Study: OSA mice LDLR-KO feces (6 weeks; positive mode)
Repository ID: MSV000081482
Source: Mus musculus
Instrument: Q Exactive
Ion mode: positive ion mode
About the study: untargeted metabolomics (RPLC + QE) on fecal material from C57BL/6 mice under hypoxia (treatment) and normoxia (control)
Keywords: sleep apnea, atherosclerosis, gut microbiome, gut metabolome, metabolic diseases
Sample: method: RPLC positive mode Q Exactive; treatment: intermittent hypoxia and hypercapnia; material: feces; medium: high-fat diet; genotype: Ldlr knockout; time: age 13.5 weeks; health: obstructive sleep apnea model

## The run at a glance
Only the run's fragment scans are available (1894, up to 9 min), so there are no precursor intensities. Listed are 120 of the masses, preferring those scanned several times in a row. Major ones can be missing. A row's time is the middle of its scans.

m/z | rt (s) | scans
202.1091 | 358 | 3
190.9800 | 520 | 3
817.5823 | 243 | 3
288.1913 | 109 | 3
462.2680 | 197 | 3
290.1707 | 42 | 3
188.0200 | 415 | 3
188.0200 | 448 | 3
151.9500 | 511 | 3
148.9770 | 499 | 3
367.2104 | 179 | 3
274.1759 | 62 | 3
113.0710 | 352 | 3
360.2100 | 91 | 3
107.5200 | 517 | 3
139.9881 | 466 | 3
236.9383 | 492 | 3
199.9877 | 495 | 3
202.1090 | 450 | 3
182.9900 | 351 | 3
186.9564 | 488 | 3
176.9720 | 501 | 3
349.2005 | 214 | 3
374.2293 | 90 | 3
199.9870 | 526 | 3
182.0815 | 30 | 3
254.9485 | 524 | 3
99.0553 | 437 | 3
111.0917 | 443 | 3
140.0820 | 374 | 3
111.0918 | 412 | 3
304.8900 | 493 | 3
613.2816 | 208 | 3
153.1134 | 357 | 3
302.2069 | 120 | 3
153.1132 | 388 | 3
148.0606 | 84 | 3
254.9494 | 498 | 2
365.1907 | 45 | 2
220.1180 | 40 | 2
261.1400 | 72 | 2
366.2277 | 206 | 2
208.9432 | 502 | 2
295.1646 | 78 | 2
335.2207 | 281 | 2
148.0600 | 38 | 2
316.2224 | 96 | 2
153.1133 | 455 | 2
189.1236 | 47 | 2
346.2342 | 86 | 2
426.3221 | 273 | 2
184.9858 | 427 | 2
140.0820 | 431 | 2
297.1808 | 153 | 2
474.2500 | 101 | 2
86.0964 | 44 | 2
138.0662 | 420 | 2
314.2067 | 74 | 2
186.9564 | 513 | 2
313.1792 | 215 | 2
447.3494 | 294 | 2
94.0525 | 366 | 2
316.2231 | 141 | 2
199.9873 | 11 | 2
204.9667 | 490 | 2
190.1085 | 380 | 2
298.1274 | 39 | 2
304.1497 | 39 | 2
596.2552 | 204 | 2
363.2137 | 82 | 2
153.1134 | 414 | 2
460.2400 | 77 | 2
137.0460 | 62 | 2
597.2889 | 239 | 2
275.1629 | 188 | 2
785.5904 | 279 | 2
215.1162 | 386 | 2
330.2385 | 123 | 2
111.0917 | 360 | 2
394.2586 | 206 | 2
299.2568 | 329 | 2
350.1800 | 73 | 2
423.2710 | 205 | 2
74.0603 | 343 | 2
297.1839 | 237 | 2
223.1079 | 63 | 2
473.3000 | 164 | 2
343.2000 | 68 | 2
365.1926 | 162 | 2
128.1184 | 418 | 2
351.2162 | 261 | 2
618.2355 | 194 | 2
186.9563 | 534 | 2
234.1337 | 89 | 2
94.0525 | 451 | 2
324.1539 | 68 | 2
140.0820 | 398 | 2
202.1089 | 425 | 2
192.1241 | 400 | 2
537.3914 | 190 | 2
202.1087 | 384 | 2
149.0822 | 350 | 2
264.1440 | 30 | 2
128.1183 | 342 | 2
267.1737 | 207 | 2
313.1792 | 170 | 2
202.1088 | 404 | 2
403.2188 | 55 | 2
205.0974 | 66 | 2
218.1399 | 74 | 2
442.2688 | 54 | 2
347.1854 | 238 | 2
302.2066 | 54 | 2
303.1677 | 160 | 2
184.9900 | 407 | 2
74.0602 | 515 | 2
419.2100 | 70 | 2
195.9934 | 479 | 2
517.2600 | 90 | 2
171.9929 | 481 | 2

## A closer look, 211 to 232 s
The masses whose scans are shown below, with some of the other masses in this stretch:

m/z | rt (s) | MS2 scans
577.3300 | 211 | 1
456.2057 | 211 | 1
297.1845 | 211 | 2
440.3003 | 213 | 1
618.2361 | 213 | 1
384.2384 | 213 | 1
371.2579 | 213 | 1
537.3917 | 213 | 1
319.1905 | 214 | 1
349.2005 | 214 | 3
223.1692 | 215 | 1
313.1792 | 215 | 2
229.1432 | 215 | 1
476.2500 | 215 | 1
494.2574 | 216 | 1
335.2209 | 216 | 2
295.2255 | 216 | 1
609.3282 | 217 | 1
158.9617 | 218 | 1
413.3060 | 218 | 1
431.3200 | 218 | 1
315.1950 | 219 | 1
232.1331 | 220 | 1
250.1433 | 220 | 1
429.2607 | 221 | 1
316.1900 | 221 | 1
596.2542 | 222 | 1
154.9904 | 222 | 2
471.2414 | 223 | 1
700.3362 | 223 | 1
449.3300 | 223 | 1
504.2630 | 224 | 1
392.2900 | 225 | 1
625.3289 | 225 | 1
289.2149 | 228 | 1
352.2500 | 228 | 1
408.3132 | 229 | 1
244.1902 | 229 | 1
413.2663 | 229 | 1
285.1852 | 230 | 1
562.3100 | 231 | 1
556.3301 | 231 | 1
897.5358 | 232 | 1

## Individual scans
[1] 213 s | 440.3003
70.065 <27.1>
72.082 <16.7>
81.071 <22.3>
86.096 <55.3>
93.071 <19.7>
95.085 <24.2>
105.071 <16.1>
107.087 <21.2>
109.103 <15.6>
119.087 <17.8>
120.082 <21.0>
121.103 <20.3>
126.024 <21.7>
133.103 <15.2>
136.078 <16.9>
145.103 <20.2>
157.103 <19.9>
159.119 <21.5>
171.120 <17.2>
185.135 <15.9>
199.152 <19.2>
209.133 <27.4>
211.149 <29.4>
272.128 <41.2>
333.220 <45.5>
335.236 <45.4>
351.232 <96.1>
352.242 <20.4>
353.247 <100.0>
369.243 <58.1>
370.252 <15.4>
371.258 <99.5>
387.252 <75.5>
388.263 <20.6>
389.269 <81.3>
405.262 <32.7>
Composition C24H42NO6+; not identified further.

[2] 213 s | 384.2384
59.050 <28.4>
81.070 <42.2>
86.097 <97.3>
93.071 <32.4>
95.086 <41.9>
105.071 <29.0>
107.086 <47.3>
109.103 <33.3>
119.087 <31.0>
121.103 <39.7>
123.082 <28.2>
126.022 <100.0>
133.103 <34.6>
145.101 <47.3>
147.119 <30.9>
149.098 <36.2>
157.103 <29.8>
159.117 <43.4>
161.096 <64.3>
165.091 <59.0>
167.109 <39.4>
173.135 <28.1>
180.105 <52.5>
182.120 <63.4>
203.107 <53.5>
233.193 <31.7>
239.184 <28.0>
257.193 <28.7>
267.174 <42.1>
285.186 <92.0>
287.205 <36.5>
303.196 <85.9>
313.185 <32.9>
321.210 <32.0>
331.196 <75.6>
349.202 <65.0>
Composition C20H34NO6+; not identified further.

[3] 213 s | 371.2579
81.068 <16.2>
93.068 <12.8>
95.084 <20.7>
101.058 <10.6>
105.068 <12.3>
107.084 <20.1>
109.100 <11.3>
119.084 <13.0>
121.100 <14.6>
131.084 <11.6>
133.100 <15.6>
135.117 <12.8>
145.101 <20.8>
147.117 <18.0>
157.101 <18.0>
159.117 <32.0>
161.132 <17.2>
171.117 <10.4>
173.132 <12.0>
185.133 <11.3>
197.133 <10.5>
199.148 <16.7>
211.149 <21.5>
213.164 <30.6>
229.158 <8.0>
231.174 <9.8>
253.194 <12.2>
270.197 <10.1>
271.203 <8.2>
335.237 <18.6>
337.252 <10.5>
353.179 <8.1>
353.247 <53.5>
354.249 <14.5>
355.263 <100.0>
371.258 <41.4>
Composition C24H35O3+; not identified further. Confidence 1.00. Class: Steroids and steroid derivatives. Possibly formed in the source.
Peak assignments: 135.117 = C10H15+; 145.101 = C11H13+; 147.117 = C11H15+; 157.101 = C12H13+; 159.117 = C12H15+; 161.132 = C12H17+; 171.117 = C13H15+; 173.132 = C13H17+; 185.133 = C14H17+; 197.133 = C15H17+; 199.148 = C15H19+; 211.149 = C16H19+; 213.164 = C16H21+; 229.158 = C16H21O+; 231.174 = C16H23O+; 253.194 = C19H25+; 270.197 = C19H26O+•; 335.237 = C24H31O+; 353.247 = C24H33O2+; 371.258 = C24H35O3+ (precursor)

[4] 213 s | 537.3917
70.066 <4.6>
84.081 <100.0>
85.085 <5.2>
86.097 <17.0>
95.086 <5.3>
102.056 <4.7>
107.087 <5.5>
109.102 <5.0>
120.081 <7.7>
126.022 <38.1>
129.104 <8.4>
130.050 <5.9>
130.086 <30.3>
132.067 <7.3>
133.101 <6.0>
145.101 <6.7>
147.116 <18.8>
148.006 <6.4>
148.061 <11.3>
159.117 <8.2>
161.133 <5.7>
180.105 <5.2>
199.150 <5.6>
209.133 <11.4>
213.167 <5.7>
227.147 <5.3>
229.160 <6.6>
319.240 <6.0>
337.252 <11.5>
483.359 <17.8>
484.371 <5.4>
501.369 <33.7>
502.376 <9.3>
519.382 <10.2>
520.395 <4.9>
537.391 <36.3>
Tentative composition C30H53N2O6+. Confidence 0.55.
Structure candidates for C30H52N2O6 [M+H]+, most likely first: Lys-CA, CC(CCC(=O)NC(CCCCN)C(=O)O)C1CCC2C3C(O)CC4CC(O)CCC4(C)C3CC(O)C12C: 0.07; Lys-bMCA, CC(CCC(=O)NC(CCCCN)C(=O)O)C1CCC2C3C(O)C(O)C4CC(O)CCC4(C)C3CCC12C (in silico): 0.07; something else: 0.86
Peak assignments: 70.066 = C4H8N+; 84.081 = C5H10N+; 86.097 = C5H12N+; 95.086 = C7H11+; 120.081 = C8H10N+; 130.050 = C5H8NO3+; 130.086 = C6H12NO2+; 133.101 = C10H13+; 145.101 = C11H13+; 148.061 = C5H10NO4+; 159.117 = C12H15+; 161.133 = C12H17+; 209.133 = C16H17+; 229.160 = C16H21O+; 319.240 = C19H31N2O2+; 483.359 = C30H47N2O3+; 501.369 = C30H49N2O4+; 519.382 = C30H51N2O5+; 537.391 = C30H53N2O6+ (precursor)

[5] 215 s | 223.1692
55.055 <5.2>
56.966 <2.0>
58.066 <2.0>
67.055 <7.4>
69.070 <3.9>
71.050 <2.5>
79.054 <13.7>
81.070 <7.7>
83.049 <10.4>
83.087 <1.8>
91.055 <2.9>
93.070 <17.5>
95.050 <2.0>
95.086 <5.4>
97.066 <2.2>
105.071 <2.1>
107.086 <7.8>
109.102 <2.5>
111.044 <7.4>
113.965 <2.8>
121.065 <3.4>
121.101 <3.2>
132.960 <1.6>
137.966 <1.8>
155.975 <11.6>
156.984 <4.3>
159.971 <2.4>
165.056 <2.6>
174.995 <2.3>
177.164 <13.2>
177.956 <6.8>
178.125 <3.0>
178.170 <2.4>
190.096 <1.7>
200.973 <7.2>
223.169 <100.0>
Likely formula C14H22O2 ([M+H]+, ion C14H23O2+). Confidence 0.72.
Peak assignments: 55.055 = C4H7+; 67.055 = C5H7+; 69.070 = C5H9+; 71.050 = C4H7O+; 79.054 = C6H7+; 81.070 = C6H9+; 83.049 = C5H7O+; 83.087 = C6H11+; 91.055 = C7H7+; 93.070 = C7H9+; 95.050 = C6H7O+; 95.086 = C7H11+; 97.066 = C6H9O+; 107.086 = C8H11+; 111.044 = C6H7O2+; 121.065 = C8H9O+; 121.101 = C9H13+; 177.164 = C13H21+; 223.169 = C14H23O2+ (precursor)

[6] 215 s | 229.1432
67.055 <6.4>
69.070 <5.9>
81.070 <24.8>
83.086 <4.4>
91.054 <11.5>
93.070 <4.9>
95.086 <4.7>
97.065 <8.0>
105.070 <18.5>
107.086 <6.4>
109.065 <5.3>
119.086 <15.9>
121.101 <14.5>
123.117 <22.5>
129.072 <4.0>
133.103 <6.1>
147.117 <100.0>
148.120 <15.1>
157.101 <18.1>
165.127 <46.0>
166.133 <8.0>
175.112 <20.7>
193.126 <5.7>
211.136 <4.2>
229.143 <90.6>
Likely the lipid FA 12:2;O2 (C12H20O4, [M+H]+). Confidence 0.77.
Peak assignments: 67.055 = C5H7+; 69.070 = C5H9+; 81.070 = C6H9+; 83.086 = C6H11+; 91.054 = C7H7+; 93.070 = C7H9+; 95.086 = C7H11+; 97.065 = C6H9O+; 105.070 = C8H9+; 107.086 = C8H11+; 109.065 = C7H9O+; 119.086 = C9H11+; 121.101 = C9H13+; 123.117 = C9H15+; 147.117 = C11H15+; 157.101 = C12H13+; 165.127 = C11H17O+; 175.112 = C12H15O+; 229.143 = C12H21O4+ (precursor)

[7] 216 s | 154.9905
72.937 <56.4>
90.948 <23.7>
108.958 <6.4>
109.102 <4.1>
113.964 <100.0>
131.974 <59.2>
Reads as inorganic or metal-containing ion. Confidence 0.80.

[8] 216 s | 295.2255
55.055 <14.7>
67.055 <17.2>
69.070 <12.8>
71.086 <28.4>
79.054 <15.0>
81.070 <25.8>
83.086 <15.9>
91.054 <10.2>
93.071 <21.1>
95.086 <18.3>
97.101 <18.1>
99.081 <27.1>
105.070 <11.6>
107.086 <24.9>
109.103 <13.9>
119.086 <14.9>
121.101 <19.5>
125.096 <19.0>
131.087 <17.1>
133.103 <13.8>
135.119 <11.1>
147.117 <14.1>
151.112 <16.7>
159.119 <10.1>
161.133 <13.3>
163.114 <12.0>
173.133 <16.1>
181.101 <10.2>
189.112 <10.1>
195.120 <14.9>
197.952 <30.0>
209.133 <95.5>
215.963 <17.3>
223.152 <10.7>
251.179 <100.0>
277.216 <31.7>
Composition C18H31O3+; not identified further. Confidence 1.00.
Peak assignments: 55.055 = C4H7+; 67.055 = C5H7+; 69.070 = C5H9+; 71.086 = C5H11+; 79.054 = C6H7+; 81.070 = C6H9+; 83.086 = C6H11+; 91.054 = C7H7+; 93.071 = C7H9+; 95.086 = C7H11+; 97.101 = C7H13+; 99.081 = C6H11O+; 105.070 = C8H9+; 107.086 = C8H11+; 119.086 = C9H11+; 121.101 = C9H13+; 125.096 = C8H13O+; 147.117 = C11H15+; 151.112 = C10H15O+; 161.133 = C12H17+; 277.216 = C18H29O2+

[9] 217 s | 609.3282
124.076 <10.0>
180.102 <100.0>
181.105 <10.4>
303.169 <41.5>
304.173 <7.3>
Tentative composition C33H45N4O7+. Confidence 0.87. Class: Tetrapyrroles and derivatives.
Peak assignments: 124.076 = C7H10NO+; 180.102 = C10H14NO2+; 303.169 = C17H23N2O3+

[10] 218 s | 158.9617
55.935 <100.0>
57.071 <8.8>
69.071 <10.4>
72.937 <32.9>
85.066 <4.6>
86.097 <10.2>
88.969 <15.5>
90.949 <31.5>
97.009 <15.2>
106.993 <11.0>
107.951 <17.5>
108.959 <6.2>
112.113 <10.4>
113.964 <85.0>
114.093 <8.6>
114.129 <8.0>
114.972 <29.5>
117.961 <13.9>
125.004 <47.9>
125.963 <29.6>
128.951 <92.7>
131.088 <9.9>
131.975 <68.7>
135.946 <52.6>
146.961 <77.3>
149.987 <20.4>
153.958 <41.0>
Reads as salt cluster ion. Confidence 0.80.

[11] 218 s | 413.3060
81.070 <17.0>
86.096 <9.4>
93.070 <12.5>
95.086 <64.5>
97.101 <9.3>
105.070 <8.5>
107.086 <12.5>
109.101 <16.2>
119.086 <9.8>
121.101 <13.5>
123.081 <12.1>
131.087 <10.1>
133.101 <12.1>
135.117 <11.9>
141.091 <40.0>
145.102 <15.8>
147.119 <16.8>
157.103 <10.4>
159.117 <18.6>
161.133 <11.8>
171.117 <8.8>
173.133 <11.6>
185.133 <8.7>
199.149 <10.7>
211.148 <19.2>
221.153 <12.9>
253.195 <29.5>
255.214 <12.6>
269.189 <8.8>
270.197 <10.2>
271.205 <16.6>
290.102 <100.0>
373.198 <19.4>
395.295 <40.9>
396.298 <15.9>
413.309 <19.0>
Composition C27H41O3+; not identified further. Confidence 1.00.
Peak assignments: 81.070 = C6H9+; 93.070 = C7H9+; 95.086 = C7H11+; 97.101 = C7H13+; 105.070 = C8H9+; 107.086 = C8H11+; 109.101 = C8H13+; 119.086 = C9H11+; 121.101 = C9H13+; 123.081 = C8H11O+; 133.101 = C10H13+; 135.117 = C10H15+; 141.091 = C8H13O2+; 145.102 = C11H13+; 159.117 = C12H15+; 161.133 = C12H17+; 171.117 = C13H15+; 173.133 = C13H17+; 185.133 = C14H17+; 199.149 = C15H19+; 211.148 = C16H19+; 221.153 = C14H21O2+; 253.195 = C19H25+; 269.189 = C19H25O+; 270.197 = C19H26O+•; 271.205 = C19H27O+; 395.295 = C27H39O2+; 413.309 = C27H41O3+ (precursor)

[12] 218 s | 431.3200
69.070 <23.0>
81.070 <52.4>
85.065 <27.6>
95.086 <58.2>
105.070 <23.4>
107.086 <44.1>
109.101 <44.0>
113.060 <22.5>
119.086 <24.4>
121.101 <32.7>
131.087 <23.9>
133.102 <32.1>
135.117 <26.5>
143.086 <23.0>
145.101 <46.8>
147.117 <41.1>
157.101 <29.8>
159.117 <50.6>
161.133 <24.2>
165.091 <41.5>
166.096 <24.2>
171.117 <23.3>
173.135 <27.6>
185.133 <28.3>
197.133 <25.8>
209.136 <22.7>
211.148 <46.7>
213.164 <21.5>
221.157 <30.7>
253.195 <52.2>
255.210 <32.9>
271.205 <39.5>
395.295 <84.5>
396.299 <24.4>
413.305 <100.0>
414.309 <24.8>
Small ions: 171.117 C13H15+, 161.133 C12H17+, 159.117 C12H15+, 157.101 C12H13+, 147.117 C11H15+, 145.101 C11H13+, 143.086 C11H11+, 135.117 C10H15+, 133.102 C10H13+, 121.101 C9H13+, 119.086 C9H11+, 109.101 C8H13+, 107.086 C8H11+, 105.070 C8H9+, 95.086 C7H11+, 81.070 C6H9+, 69.070 C5H9+. No formula scored well. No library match.

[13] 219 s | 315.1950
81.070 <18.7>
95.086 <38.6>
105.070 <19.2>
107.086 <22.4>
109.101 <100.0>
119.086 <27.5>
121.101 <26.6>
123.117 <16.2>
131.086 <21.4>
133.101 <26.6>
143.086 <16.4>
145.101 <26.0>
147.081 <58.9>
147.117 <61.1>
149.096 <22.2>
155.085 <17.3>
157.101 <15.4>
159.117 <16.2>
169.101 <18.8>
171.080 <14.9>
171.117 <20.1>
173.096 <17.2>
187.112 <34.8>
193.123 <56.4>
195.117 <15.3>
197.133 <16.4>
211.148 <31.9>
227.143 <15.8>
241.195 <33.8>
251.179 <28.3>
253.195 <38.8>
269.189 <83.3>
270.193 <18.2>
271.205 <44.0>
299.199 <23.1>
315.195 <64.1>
Mass differences fit CO2 to 271.205, CH2O2 to 269.189, CH2O2 + H2O to 251.179, C2H2O3 to 241.195. Small ions: 171.117 C13H15+, 169.101 C13H13+, 159.117 C12H15+, 157.101 C12H13+, 155.085 C12H11+, 147.117 C11H15+, 145.101 C11H13+, 143.086 C11H11+, 133.101 C10H13+, 131.086 C10H11+, 123.117 C9H15+, 121.101 C9H13+, 119.086 C9H11+, 109.101 C8H13+, 107.086 C8H11+, 105.070 C8H9+, 95.086 C7H11+, 81.070 C6H9+. No formula scored well. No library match.

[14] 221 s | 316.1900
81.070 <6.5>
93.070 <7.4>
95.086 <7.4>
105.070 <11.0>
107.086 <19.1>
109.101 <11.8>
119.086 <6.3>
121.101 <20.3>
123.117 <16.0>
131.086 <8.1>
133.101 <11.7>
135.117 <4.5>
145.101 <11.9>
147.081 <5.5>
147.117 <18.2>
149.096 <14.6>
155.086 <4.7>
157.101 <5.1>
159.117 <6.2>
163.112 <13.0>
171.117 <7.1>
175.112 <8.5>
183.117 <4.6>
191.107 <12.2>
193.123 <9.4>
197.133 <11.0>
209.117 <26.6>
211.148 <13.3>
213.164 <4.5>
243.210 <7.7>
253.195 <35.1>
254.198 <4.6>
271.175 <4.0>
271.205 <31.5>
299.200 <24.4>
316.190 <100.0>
Tentative composition C19H26NO3+. Confidence 0.59.
Peak assignments: 81.070 = C6H9+; 93.070 = C7H9+; 95.086 = C7H11+; 105.070 = C8H9+; 107.086 = C8H11+; 109.101 = C8H13+; 119.086 = C9H11+; 121.101 = C9H13+; 123.117 = C9H15+; 131.086 = C10H11+; 133.101 = C10H13+; 135.117 = C10H15+; 145.101 = C11H13+; 147.081 = C10H11O+; 147.117 = C11H15+; 149.096 = C10H13O+; 155.086 = C12H11+; 157.101 = C12H13+; 159.117 = C12H15+; 163.112 = C11H15O+; 171.117 = C13H15+; 175.112 = C12H15O+; 183.117 = C14H15+; 191.107 = C12H15O2+; 193.123 = C12H17O2+; 197.133 = C15H17+; 209.117 = C12H17O3+; 211.148 = C16H19+; 213.164 = C16H21+; 316.190 = C19H26NO3+ (precursor)

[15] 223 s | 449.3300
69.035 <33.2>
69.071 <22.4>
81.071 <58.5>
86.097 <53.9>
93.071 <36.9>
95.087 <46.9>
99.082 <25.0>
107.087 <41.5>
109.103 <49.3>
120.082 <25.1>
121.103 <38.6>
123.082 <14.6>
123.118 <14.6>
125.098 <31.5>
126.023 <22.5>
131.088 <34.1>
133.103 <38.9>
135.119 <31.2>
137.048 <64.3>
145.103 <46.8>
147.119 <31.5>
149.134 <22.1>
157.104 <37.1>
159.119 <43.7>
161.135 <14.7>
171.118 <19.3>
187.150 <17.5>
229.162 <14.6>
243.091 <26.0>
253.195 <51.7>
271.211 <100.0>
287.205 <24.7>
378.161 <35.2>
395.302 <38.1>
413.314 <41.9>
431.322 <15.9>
Small ions: 123.118 C9H15+, 99.082 C6H11O+, 86.097 C5H12N+, 69.071 C5H9+. No formula scored well. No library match.

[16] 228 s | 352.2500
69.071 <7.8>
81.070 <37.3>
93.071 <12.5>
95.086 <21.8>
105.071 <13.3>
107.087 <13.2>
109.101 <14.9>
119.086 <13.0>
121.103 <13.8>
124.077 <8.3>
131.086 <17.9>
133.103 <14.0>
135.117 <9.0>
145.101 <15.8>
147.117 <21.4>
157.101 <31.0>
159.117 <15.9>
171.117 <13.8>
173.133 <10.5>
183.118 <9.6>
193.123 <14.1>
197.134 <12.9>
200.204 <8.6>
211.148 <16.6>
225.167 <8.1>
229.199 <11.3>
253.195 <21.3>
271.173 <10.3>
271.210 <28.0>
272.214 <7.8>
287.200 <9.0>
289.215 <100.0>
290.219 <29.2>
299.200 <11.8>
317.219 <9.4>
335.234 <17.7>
Small ions: 173.133 C13H17+, 159.117 C12H15+, 147.117 C11H15+, 145.101 C11H13+, 135.117 C10H15+, 131.086 C10H11+, 119.086 C9H11+, 109.101 C8H13+, 95.086 C7H11+, 93.071 C7H9+, 81.070 C6H9+, 69.071 C5H9+. Tentative formulas, best first: C20H34NO4+, score 0.10. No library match.

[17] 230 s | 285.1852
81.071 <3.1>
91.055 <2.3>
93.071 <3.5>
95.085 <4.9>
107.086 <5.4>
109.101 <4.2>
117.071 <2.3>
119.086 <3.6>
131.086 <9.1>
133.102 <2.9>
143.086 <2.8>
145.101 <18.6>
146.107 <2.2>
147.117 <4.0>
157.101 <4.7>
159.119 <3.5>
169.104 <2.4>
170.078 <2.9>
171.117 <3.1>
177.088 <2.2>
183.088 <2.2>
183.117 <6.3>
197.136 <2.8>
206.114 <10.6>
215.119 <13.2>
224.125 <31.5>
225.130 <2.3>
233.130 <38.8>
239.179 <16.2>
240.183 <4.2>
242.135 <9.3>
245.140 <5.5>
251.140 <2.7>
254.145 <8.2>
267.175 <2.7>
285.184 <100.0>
Composition C19H25O2+; not identified further. Possibly formed in the source.

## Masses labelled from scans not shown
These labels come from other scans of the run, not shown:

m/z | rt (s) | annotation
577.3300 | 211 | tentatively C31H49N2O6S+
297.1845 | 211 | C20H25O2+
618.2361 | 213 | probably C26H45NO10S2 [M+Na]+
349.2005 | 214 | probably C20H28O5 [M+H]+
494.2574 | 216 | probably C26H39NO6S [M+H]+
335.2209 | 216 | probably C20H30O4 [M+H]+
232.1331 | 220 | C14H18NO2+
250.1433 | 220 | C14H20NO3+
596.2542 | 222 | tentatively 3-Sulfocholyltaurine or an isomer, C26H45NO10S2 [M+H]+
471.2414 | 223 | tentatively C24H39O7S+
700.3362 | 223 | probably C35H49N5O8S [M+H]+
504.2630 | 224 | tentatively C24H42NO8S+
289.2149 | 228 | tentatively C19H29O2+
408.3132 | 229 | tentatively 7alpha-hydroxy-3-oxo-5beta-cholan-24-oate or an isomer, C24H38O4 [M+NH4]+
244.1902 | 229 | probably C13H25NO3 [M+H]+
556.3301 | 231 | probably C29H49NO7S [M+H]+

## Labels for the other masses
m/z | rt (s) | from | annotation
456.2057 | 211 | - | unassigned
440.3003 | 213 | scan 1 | probably C24H42NO6+
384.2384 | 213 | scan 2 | probably C20H34NO6+
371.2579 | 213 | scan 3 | C24H35O3+
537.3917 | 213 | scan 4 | tentatively C30H53N2O6+
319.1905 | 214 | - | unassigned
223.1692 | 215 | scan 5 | probably C14H22O2 [M+H]+
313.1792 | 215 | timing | probably [M+H-2H2O]+ of the molecule that gives 349.2005 (C20H28O5)
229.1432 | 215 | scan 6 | likely FA 12:2;O2, C12H20O4 [M+H]+
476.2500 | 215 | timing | probably [M+H-H2O]+ of the molecule that gives 494.2574 (C26H39NO6S)
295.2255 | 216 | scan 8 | C18H31O3+
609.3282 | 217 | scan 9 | tentatively C33H45N4O7+
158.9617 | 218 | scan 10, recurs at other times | probably a salt cluster ion (perhaps background, or a peak's tail)
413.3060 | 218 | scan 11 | C27H41O3+
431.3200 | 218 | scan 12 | unassigned
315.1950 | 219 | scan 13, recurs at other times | unassigned (perhaps background, or a peak's tail)
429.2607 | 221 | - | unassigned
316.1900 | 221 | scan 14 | tentatively C19H26NO3+
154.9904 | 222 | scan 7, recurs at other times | probably an inorganic or metal-containing ion (perhaps background, or a peak's tail)
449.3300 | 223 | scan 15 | unassigned
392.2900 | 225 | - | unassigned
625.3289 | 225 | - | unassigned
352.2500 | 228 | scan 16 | unassigned
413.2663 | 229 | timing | probably [M+Na]+ of the molecule that gives 408.3132 (tentatively 7alpha-hydroxy-3-oxo-5beta-cholan-24-oate or an isomer)
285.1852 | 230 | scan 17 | probably C19H25O2+
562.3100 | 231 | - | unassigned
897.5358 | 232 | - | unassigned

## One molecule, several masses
- At 214 s, 2 masses probably come from one molecule, C20H28O5: 349.2005 [M+H]+ and 313.1792 [M+H-2H2O]+.
- At 216 s, 2 masses probably come from one molecule, C26H39NO6S: 494.2574 [M+H]+ and 476.2500 [M+H-H2O]+.
- At 229 s, 2 masses probably come from one molecule, tentatively 7alpha-hydroxy-3-oxo-5beta-cholan-24-oate or an isomer (C24H38O4): 408.3132 [M+NH4]+ and 413.2663 [M+Na]+.